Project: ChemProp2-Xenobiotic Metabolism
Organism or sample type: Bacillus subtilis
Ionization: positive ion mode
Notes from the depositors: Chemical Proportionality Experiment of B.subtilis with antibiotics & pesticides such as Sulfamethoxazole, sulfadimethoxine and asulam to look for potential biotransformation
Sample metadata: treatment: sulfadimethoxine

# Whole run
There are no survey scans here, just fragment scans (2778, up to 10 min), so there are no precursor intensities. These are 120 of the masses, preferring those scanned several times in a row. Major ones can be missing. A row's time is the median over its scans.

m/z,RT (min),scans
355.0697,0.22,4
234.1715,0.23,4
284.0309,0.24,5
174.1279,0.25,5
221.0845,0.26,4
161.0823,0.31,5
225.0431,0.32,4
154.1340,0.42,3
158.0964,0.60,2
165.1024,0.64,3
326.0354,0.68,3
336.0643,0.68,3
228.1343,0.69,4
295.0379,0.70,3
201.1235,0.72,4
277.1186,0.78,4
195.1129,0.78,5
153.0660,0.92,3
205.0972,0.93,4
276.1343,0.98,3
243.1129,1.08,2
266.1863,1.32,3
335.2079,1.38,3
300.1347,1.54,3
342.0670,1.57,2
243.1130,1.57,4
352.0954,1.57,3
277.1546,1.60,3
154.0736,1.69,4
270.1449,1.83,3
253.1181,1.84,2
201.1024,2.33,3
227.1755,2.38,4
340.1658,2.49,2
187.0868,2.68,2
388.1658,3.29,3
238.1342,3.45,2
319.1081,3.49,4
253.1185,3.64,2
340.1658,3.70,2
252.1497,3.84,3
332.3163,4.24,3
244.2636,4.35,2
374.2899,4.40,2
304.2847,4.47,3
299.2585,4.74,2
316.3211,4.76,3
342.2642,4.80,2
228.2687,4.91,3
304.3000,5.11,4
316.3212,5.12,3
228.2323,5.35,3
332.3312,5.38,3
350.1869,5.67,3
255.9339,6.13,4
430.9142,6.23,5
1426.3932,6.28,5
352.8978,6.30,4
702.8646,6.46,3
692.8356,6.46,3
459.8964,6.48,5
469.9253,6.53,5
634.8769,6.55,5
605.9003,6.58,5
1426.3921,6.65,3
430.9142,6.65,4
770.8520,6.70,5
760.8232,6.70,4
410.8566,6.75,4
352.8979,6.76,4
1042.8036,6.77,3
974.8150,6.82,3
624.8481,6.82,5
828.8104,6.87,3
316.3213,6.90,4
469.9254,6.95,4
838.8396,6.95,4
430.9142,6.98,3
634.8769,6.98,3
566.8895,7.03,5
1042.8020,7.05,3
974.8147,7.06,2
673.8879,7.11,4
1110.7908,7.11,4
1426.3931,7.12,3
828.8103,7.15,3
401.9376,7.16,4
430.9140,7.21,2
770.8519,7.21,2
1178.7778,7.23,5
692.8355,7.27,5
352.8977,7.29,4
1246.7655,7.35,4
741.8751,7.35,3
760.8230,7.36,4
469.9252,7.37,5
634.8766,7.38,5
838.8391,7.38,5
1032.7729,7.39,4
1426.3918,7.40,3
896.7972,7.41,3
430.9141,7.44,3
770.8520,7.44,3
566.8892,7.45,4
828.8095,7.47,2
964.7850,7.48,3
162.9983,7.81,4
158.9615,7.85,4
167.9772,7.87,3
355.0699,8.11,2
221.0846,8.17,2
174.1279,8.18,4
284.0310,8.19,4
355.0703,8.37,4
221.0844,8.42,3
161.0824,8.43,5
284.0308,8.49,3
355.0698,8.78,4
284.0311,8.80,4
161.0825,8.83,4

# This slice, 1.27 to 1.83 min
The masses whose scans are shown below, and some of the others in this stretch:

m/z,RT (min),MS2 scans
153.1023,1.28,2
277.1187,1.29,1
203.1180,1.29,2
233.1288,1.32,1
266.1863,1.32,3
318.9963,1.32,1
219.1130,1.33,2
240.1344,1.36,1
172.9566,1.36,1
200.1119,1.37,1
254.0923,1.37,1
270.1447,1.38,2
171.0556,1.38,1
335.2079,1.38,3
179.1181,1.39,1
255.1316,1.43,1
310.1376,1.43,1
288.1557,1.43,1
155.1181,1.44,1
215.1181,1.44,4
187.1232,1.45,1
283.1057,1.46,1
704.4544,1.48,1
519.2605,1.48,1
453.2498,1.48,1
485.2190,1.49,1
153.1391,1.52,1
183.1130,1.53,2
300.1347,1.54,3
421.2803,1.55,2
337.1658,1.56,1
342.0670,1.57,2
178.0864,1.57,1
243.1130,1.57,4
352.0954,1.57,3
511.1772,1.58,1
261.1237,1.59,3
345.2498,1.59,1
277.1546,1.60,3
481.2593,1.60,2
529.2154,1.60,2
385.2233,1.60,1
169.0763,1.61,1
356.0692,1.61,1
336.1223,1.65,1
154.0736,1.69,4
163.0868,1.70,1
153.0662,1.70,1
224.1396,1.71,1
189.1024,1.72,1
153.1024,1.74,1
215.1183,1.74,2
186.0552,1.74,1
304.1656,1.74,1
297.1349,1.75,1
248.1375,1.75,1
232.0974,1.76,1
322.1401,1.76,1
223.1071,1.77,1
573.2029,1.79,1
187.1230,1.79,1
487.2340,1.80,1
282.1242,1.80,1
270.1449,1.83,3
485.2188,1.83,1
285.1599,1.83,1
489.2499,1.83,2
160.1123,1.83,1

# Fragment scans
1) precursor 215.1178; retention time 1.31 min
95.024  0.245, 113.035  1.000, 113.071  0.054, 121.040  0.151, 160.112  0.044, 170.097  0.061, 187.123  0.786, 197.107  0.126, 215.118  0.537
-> Composition C13H15N2O+; not identified further. May be an in-source fragment.
Fragment ions: 215.118: C13H15N2O+ precursor; 197.107: C13H13N2+ (loss of H2O); 187.123: C12H15N2+ (loss of CO); 170.097: C12H12N+ (loss of CH3NO); 160.112: C11H14N+ (loss of C2HNO); 121.040: C6H5N2O+ (loss of C7H10); 113.071: C5H9N2O+ (loss of C8H6); 95.024: C4H3N2O+ (loss of C9H12)

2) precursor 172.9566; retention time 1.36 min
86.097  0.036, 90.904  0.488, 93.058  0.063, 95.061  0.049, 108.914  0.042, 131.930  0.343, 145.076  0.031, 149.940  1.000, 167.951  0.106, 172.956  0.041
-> Likely inorganic or metal-containing ion.

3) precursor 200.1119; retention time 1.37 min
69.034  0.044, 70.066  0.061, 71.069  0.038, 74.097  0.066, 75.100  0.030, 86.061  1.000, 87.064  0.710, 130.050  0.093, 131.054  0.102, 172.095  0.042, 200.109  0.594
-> By mass alone: 86.061 C4H8NO+.

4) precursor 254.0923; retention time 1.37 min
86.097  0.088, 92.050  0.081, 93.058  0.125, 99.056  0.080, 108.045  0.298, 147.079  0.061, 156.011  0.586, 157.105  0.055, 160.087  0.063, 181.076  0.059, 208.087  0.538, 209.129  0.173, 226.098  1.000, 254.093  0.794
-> Likely formula C14H11N3O2 ([M+H]+, ion C14H12N3O2+).
Fragment ions: 254.093: C14H12N3O2+ precursor; 226.098: C13H12N3O+ (loss of CO); 208.087: C13H10N3+ (loss of CH2O2); 181.076: C12H9N2+ (loss of C2H3NO2); 108.045: C6H6NO+ (loss of C8H6N2O); 99.056: C4H7N2O+ (loss of C10H5NO); 93.058: C6H7N+•; 92.050: C6H6N+ (loss of C8H6N2O2)

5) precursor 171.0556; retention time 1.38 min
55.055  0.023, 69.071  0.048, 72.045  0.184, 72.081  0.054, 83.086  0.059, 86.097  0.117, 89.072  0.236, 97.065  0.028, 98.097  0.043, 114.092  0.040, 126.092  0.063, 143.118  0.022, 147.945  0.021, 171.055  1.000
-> Tentative composition C10H7N2O+. This ion alone may not settle the call.

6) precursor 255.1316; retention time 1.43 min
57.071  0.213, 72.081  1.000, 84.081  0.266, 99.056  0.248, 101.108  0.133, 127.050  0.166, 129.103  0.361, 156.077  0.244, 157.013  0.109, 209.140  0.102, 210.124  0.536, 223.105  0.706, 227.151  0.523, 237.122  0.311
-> Tentative composition C10H20N2NaO4+. This spectrum alone may not be enough to confirm it.
Fragment ions: 237.122: C10H18N2NaO3+ (loss of H2O); 223.105: C9H16N2NaO3+ (loss of CH4O); 129.103: C6H13N2O+ (loss of C4H7NaO3); 127.050: C5H7N2O2+; 101.108: C5H13N2+ (loss of C5H7NaO4); 99.056: C4H7N2O+ (loss of C6H13NaO3); 84.081: C5H10N+ (loss of C5H10NNaO4); 72.081: C4H10N+ (loss of C6H10NNaO4); 57.071: C4H9+ (loss of C6H11N2NaO4)

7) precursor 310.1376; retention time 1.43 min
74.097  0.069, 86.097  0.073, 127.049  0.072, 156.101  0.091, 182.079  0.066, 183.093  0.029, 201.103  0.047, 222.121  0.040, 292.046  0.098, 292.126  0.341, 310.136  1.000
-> By mass alone: 86.097 C5H12N+, 74.097 C4H12N+. Often a marker: 86.097 (leucine or isoleucine immonium); isomers are possible.

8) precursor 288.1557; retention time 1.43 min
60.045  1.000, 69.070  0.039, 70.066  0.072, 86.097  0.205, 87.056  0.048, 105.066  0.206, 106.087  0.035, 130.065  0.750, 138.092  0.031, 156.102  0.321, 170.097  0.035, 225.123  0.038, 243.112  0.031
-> Tentative composition C12H22N3O5+. This ion alone may not settle the call.
Fragment ions: 156.102: C8H14NO2+ (loss of C4H8N2O3); 130.065: C9H8N+; 105.066: C3H9N2O2+ (loss of C9H13NO3); 87.056: C3H7N2O+; 86.097: C5H12N+; 70.066: C4H8N+; 60.045: C2H6NO+

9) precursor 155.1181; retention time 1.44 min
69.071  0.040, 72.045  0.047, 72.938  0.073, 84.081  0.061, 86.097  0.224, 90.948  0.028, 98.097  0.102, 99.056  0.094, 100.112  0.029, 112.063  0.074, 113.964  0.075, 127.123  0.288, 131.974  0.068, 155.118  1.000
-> Likely formula C8H14N2O ([M+H]+, ion C8H15N2O+).
Fragment ions: 155.118: C8H15N2O+ precursor; 127.123: C7H15N2+ (loss of CO); 100.112: C6H14N+ (loss of C2HNO); 99.056: C4H7N2O+ (loss of C4H8); 98.097: C6H12N+ (loss of C2H3NO); 86.097: C5H12N+ (loss of C3H3NO); 84.081: C5H10N+ (loss of C3H5NO); 72.045: C3H6NO+ (loss of C5H9N); 69.071: C5H9+ (loss of C3H6N2O)

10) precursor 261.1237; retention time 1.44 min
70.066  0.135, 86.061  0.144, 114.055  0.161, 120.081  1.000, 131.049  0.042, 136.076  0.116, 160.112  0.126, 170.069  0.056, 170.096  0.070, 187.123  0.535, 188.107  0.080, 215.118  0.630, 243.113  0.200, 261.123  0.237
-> Likely cyclo(-L-Phe-D-6-Hyp), O=C1C(Cc2ccccc2)N=C(O)C2(O)CCCN12 or a close isomer (C14H16N2O3, [M+H]+). Likely class: Carboxylic acids and derivatives.
Fragment ions: 261.123: C14H17N2O3+ precursor; 243.113: C14H15N2O2+ (loss of H2O); 215.118: C13H15N2O+ (loss of CH2O2); 188.107: C12H14NO+ (loss of C2H3NO2); 187.123: C12H15N2+ (loss of C2H2O3); 170.096: C12H12N+ (loss of C2H5NO3); 160.112: C11H14N+ (loss of C3H3NO3); 136.076: C8H10NO+ (loss of C6H7NO2); 131.049: C9H7O+ (loss of C5H10N2O2); 120.081: C8H10N+ (loss of C6H7NO3); 114.055: C5H8NO2+ (loss of C9H9NO); 86.061: C4H8NO+ (loss of C10H9NO2); 70.066: C4H8N+ (loss of C10H9NO3)

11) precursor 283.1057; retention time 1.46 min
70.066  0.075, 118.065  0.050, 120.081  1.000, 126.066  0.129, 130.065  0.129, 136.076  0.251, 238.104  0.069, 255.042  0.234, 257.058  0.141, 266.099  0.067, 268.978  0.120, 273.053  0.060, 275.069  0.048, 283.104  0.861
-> By mass alone: 136.076 C8H10NO+, 130.065 C9H8N+, 126.066 C5H8N3O+, 120.081 C8H10N+. Often a marker: 136.076 (tyrosine immonium), 120.081 (phenylalanine immonium); isomers are possible. Candidate ion formulas, none certain: C14H14F3N2O+, score 0.11.

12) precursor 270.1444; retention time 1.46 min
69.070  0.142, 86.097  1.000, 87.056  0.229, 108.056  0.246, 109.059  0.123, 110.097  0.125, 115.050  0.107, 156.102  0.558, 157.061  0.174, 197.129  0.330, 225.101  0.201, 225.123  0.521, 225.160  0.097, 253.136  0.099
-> Tentative composition C12H20N3O4+. Likely class: Carboxylic acids and derivatives.
Fragment ions: 225.123: C11H17N2O3+ (loss of CH3NO); 197.129: C10H17N2O2+ (loss of C2H3NO2); 157.061: C6H9N2O3+ (loss of C6H11NO); 156.102: C8H14NO2+ (loss of C4H6N2O2); 115.050: C4H7N2O2+ (loss of C8H13NO2); 110.097: C7H12N+ (loss of C5H8N2O4); 108.056: C5H6N3+ (loss of C7H14O4); 87.056: C3H7N2O+ (loss of C9H13NO3); 86.097: C5H12N+ (loss of C7H8N2O4); 69.070: C5H9+

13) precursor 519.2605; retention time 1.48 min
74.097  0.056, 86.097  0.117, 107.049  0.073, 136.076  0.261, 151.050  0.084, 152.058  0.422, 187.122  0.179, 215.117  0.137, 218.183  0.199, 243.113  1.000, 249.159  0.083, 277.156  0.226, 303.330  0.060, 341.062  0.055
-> Tentative composition C29H35N4O5+.
Fragment ions: 277.156: C15H21N2O3+; 243.113: C14H15N2O2+; 215.117: C13H15N2O+; 187.122: C12H15N2+; 152.058: C7H8N2O2+•; 151.050: C7H7N2O2+; 136.076: C8H10NO+; 107.049: C7H7O+; 86.097: C5H12N+; 74.097: C4H12N+

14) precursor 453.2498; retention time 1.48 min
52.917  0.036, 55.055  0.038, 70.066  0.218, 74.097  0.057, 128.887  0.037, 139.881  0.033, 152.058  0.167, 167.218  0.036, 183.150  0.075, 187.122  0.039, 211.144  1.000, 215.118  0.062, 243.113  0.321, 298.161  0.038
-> Tentative composition C25H33N4O4+.
Fragment ions: 243.113: C14H15N2O2+; 215.118: C13H15N2O+; 211.144: C11H19N2O2+; 183.150: C10H19N2O+; 152.058: C7H8N2O2+•; 74.097: C4H12N+; 70.066: C4H8N+

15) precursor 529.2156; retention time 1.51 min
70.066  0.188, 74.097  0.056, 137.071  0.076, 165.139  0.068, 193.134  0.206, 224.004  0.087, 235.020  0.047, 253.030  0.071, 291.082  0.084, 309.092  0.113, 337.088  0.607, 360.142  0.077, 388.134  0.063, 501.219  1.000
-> By mass alone: 137.071 C7H9N2O+, 74.097 C4H12N+.

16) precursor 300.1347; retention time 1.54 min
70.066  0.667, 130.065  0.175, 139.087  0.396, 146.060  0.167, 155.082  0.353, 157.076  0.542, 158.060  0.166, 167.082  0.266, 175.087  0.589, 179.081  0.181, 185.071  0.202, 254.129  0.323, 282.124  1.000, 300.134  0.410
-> Tentatively O=C1C2CC3(O)c4ccccc4NC3N2C(=O)C2CCCN12 or a related isomer (C16H17N3O3, [M+H]+). Likely class: Indoles and derivatives.
Fragment ions: 300.134: C16H18N3O3+ precursor; 282.124: C16H16N3O2+ (loss of H2O); 254.129: C15H16N3O+ (loss of CH2O2); 185.071: C11H9N2O+ (loss of C5H9NO2); 179.081: C9H11N2O2+ (loss of C7H7NO); 175.087: C10H11N2O+ (loss of C6H7NO2); 167.082: C8H11N2O2+ (loss of C8H7NO); 158.060: C10H8NO+ (loss of C6H10N2O2); 157.076: C10H9N2+ (loss of C6H9NO3); 155.082: C7H11N2O2+ (loss of C9H7NO); 146.060: C9H8NO+ (loss of C7H10N2O2); 139.087: C7H11N2O+ (loss of C9H7NO2); 130.065: C9H8N+ (loss of C7H10N2O3); 70.066: C4H8N+

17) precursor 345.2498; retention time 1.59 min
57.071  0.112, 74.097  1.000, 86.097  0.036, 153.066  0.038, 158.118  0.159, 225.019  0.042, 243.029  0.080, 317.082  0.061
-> By mass alone: 158.118 C8H16NO2+, 74.097 C4H12N+. Candidate ion formulas, none certain: C16H33N4O4+, score 0.47.

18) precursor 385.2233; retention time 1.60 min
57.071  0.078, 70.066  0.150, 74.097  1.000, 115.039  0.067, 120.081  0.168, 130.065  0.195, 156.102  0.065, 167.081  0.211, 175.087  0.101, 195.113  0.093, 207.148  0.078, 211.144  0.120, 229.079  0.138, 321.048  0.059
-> By mass alone: 156.102 C8H14NO2+, 130.065 C9H8N+, 120.081 C8H10N+, 115.039 C5H7O3+, 70.066 C4H8N+. Often a marker: 130.065 (indole methylene), 120.081 (phenylalanine immonium), 70.066 (proline immonium); isomers are possible.

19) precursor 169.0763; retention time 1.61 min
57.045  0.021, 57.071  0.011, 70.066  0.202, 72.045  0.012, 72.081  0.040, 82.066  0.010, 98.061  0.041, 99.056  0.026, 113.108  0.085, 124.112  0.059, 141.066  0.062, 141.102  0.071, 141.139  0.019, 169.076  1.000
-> Tentative composition C11H9N2+. This spectrum alone may not be enough to confirm it.

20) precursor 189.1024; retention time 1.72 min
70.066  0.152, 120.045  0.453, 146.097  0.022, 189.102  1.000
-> Likely formula C11H12N2O ([M+H]+, ion C11H13N2O+).
Possible structures for C11H12N2O [M+H]+ (probability): 0.49 1,2,3,9-tetrahydropyrrolo[2,1-b]quinazolin-9-ol, OC1c2ccccc2N=C2CCCN21; 0.06 2-propan-2-yl-3H-quinazolin-4-one, CC(C)c1nc2ccccc2c(=O)[nH]1; 0.45 none of these
Fragment ions: 189.102: C11H13N2O+ precursor; 146.097: C10H12N+ (loss of HNCO); 120.045: C7H6NO+ (loss of C4H7N); 70.066: C4H8N+ (loss of C7H5NO)

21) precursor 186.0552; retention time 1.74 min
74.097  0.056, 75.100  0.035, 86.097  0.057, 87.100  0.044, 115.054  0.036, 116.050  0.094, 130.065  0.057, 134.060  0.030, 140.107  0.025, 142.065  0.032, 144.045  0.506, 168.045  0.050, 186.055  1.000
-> Composition C11H8NO2+; not identified further.
Fragment ions: 186.055: C11H8NO2+ precursor; 168.045: C11H6NO+ (loss of H2O); 144.045: C9H6NO+ (loss of C2H2O); 142.065: C10H8N+ (loss of CO2); 130.065: C9H8N+ (loss of C2O2); 116.050: C8H6N+ (loss of C3H2O2); 115.054: C9H7+ (loss of C2HNO2)

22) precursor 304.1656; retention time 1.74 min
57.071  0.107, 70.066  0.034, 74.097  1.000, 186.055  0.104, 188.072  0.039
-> Composition C16H22N3O3+; not identified further. This ion alone may not settle the call.
Fragment ions: 186.055: C11H8NO2+ (loss of C5H14N2O); 74.097: C4H12N+; 57.071: C4H9+

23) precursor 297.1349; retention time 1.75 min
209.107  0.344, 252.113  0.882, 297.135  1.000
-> Tentative composition C16H17N4O2+.
Fragment ions: 297.135: C16H17N4O2+ precursor; 252.113: C15H14N3O+ (loss of CH3NO); 209.107: C14H13N2+ (loss of C2H4N2O2)

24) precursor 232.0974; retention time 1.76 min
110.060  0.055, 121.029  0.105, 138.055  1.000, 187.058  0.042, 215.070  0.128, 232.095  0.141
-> Composition C13H14NO3+; not identified further.
Possible structures for C13H13NO3 [M+H]+ (probability): 0.14 O=C1NCCC=C1CC(=O)c1ccc(O)cc1; 0.86 none of these
Fragment ions: 232.095: C13H14NO3+ precursor; 215.070: C13H11O3+ (loss of NH3); 138.055: C7H8NO2+ (loss of C6H6O); 121.029: C7H5O2+ (loss of C6H9NO); 110.060: C6H8NO+ (loss of C7H6O2)

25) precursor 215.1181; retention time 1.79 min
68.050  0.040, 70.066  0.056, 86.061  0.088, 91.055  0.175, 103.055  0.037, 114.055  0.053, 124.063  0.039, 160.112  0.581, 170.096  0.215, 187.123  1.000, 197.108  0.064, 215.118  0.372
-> Composition C13H15N2O+; not identified further.
Fragment ions: 215.118: C13H15N2O+ precursor; 197.108: C13H13N2+ (loss of H2O); 187.123: C12H15N2+ (loss of CO); 170.096: C12H12N+ (loss of CH3NO); 160.112: C11H14N+ (loss of C2HNO); 91.055: C7H7+ (loss of C6H8N2O); 86.061: C4H8NO+ (loss of C9H7N); 70.066: C4H8N+ (loss of C9H7NO)

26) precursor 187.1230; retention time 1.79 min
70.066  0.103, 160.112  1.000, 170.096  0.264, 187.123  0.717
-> Composition C12H15N2+; not identified further.
Fragment ions: 187.123: C12H15N2+ precursor; 170.096: C12H12N+ (loss of NH3); 160.112: C11H14N+ (loss of HCN); 70.066: C4H8N+ (loss of C8H7N)

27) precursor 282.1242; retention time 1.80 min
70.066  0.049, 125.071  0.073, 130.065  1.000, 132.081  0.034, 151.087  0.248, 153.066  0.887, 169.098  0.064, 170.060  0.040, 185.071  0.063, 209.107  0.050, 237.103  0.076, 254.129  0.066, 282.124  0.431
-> Likely formula C16H15N3O2 ([M+H]+, ion C16H16N3O2+).
Possible structures for C16H15N3O2 [M+H]+ (probability): 0.43 O=C1NC(=Cc2c[nH]c3ccccc23)C(=O)N2CCCC12; 0.57 none of these
Fragment ions: 282.124: C16H16N3O2+ precursor; 254.129: C15H16N3O+ (loss of CO); 237.103: C15H13N2O+ (loss of CH3NO); 209.107: C14H13N2+ (loss of C2H3NO2); 185.071: C11H9N2O+ (loss of C5H7NO); 170.060: C11H8NO+ (loss of C5H8N2O); 153.066: C7H9N2O2+ (loss of C9H7N); 151.087: C8H11N2O+ (loss of C8H5NO); 130.065: C9H8N+ (loss of C7H8N2O2); 125.071: C6H9N2O+ (loss of C10H7NO); 70.066: C4H8N+

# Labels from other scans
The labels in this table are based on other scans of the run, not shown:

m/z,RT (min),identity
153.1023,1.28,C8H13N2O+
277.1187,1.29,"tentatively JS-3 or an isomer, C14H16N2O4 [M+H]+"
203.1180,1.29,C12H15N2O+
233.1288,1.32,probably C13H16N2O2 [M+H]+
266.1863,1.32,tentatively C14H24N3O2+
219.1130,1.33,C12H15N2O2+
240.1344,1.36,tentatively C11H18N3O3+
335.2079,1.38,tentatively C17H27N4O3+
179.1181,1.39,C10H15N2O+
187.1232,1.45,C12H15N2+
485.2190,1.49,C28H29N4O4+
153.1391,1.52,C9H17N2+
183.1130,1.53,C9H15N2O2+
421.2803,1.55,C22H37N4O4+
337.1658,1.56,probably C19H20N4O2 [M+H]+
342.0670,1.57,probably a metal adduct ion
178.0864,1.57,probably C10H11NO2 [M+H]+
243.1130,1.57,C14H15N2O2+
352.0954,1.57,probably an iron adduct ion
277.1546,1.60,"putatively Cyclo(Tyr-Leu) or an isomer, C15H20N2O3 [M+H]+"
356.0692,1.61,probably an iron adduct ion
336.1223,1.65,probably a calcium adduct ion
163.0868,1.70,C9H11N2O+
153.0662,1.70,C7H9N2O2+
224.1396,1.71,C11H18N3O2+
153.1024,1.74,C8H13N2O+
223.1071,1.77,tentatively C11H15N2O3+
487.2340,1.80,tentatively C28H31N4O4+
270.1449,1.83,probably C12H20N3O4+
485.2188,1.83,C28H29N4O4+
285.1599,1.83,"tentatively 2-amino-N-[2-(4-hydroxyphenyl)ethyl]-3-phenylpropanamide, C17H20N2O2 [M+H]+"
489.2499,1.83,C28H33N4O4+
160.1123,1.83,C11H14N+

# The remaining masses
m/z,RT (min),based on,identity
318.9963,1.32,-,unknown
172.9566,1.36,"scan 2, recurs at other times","probably an inorganic or metal-containing ion (perhaps background, or a peak's tail)"
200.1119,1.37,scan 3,unknown
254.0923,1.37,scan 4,probably C14H11N3O2 [M+H]+
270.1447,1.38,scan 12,tentatively C12H20N3O4+
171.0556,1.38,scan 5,tentatively C10H7N2O+
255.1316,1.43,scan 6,tentatively C10H20N2NaO4+
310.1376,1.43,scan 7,unknown
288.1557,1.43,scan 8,tentatively C12H22N3O5+
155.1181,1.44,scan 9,probably C8H14N2O [M+H]+
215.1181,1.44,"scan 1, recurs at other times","C13H15N2O+ (perhaps background, or a peak's tail)"
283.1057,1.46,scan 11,unknown
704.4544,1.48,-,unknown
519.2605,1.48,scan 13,tentatively C29H35N4O5+
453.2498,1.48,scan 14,tentatively C25H33N4O4+
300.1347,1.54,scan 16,"tentatively O=C1C2CC3(O)c4ccccc4NC3N2C(=O)C2CCCN12 or an isomer, C16H17N3O3 [M+H]+"
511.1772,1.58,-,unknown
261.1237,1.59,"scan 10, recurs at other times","likely cyclo(-L-Phe-D-6-Hyp) or an isomer, C14H16N2O3 [M+H]+ (perhaps background, or a peak's tail)"
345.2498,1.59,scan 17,unknown
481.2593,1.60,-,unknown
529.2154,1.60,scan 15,unknown
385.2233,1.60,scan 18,unknown
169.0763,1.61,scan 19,tentatively C11H9N2+
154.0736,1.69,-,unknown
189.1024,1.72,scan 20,probably C11H12N2O [M+H]+
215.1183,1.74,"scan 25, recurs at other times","C13H15N2O+ (perhaps background, or a peak's tail)"
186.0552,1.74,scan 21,C11H8NO2+
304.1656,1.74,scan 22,probably C16H22N3O3+
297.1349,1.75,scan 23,tentatively C16H17N4O2+
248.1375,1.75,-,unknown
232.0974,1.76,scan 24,C13H14NO3+
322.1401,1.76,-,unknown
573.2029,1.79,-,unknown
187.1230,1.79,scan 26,C12H15N2+
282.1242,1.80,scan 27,probably C16H15N3O2 [M+H]+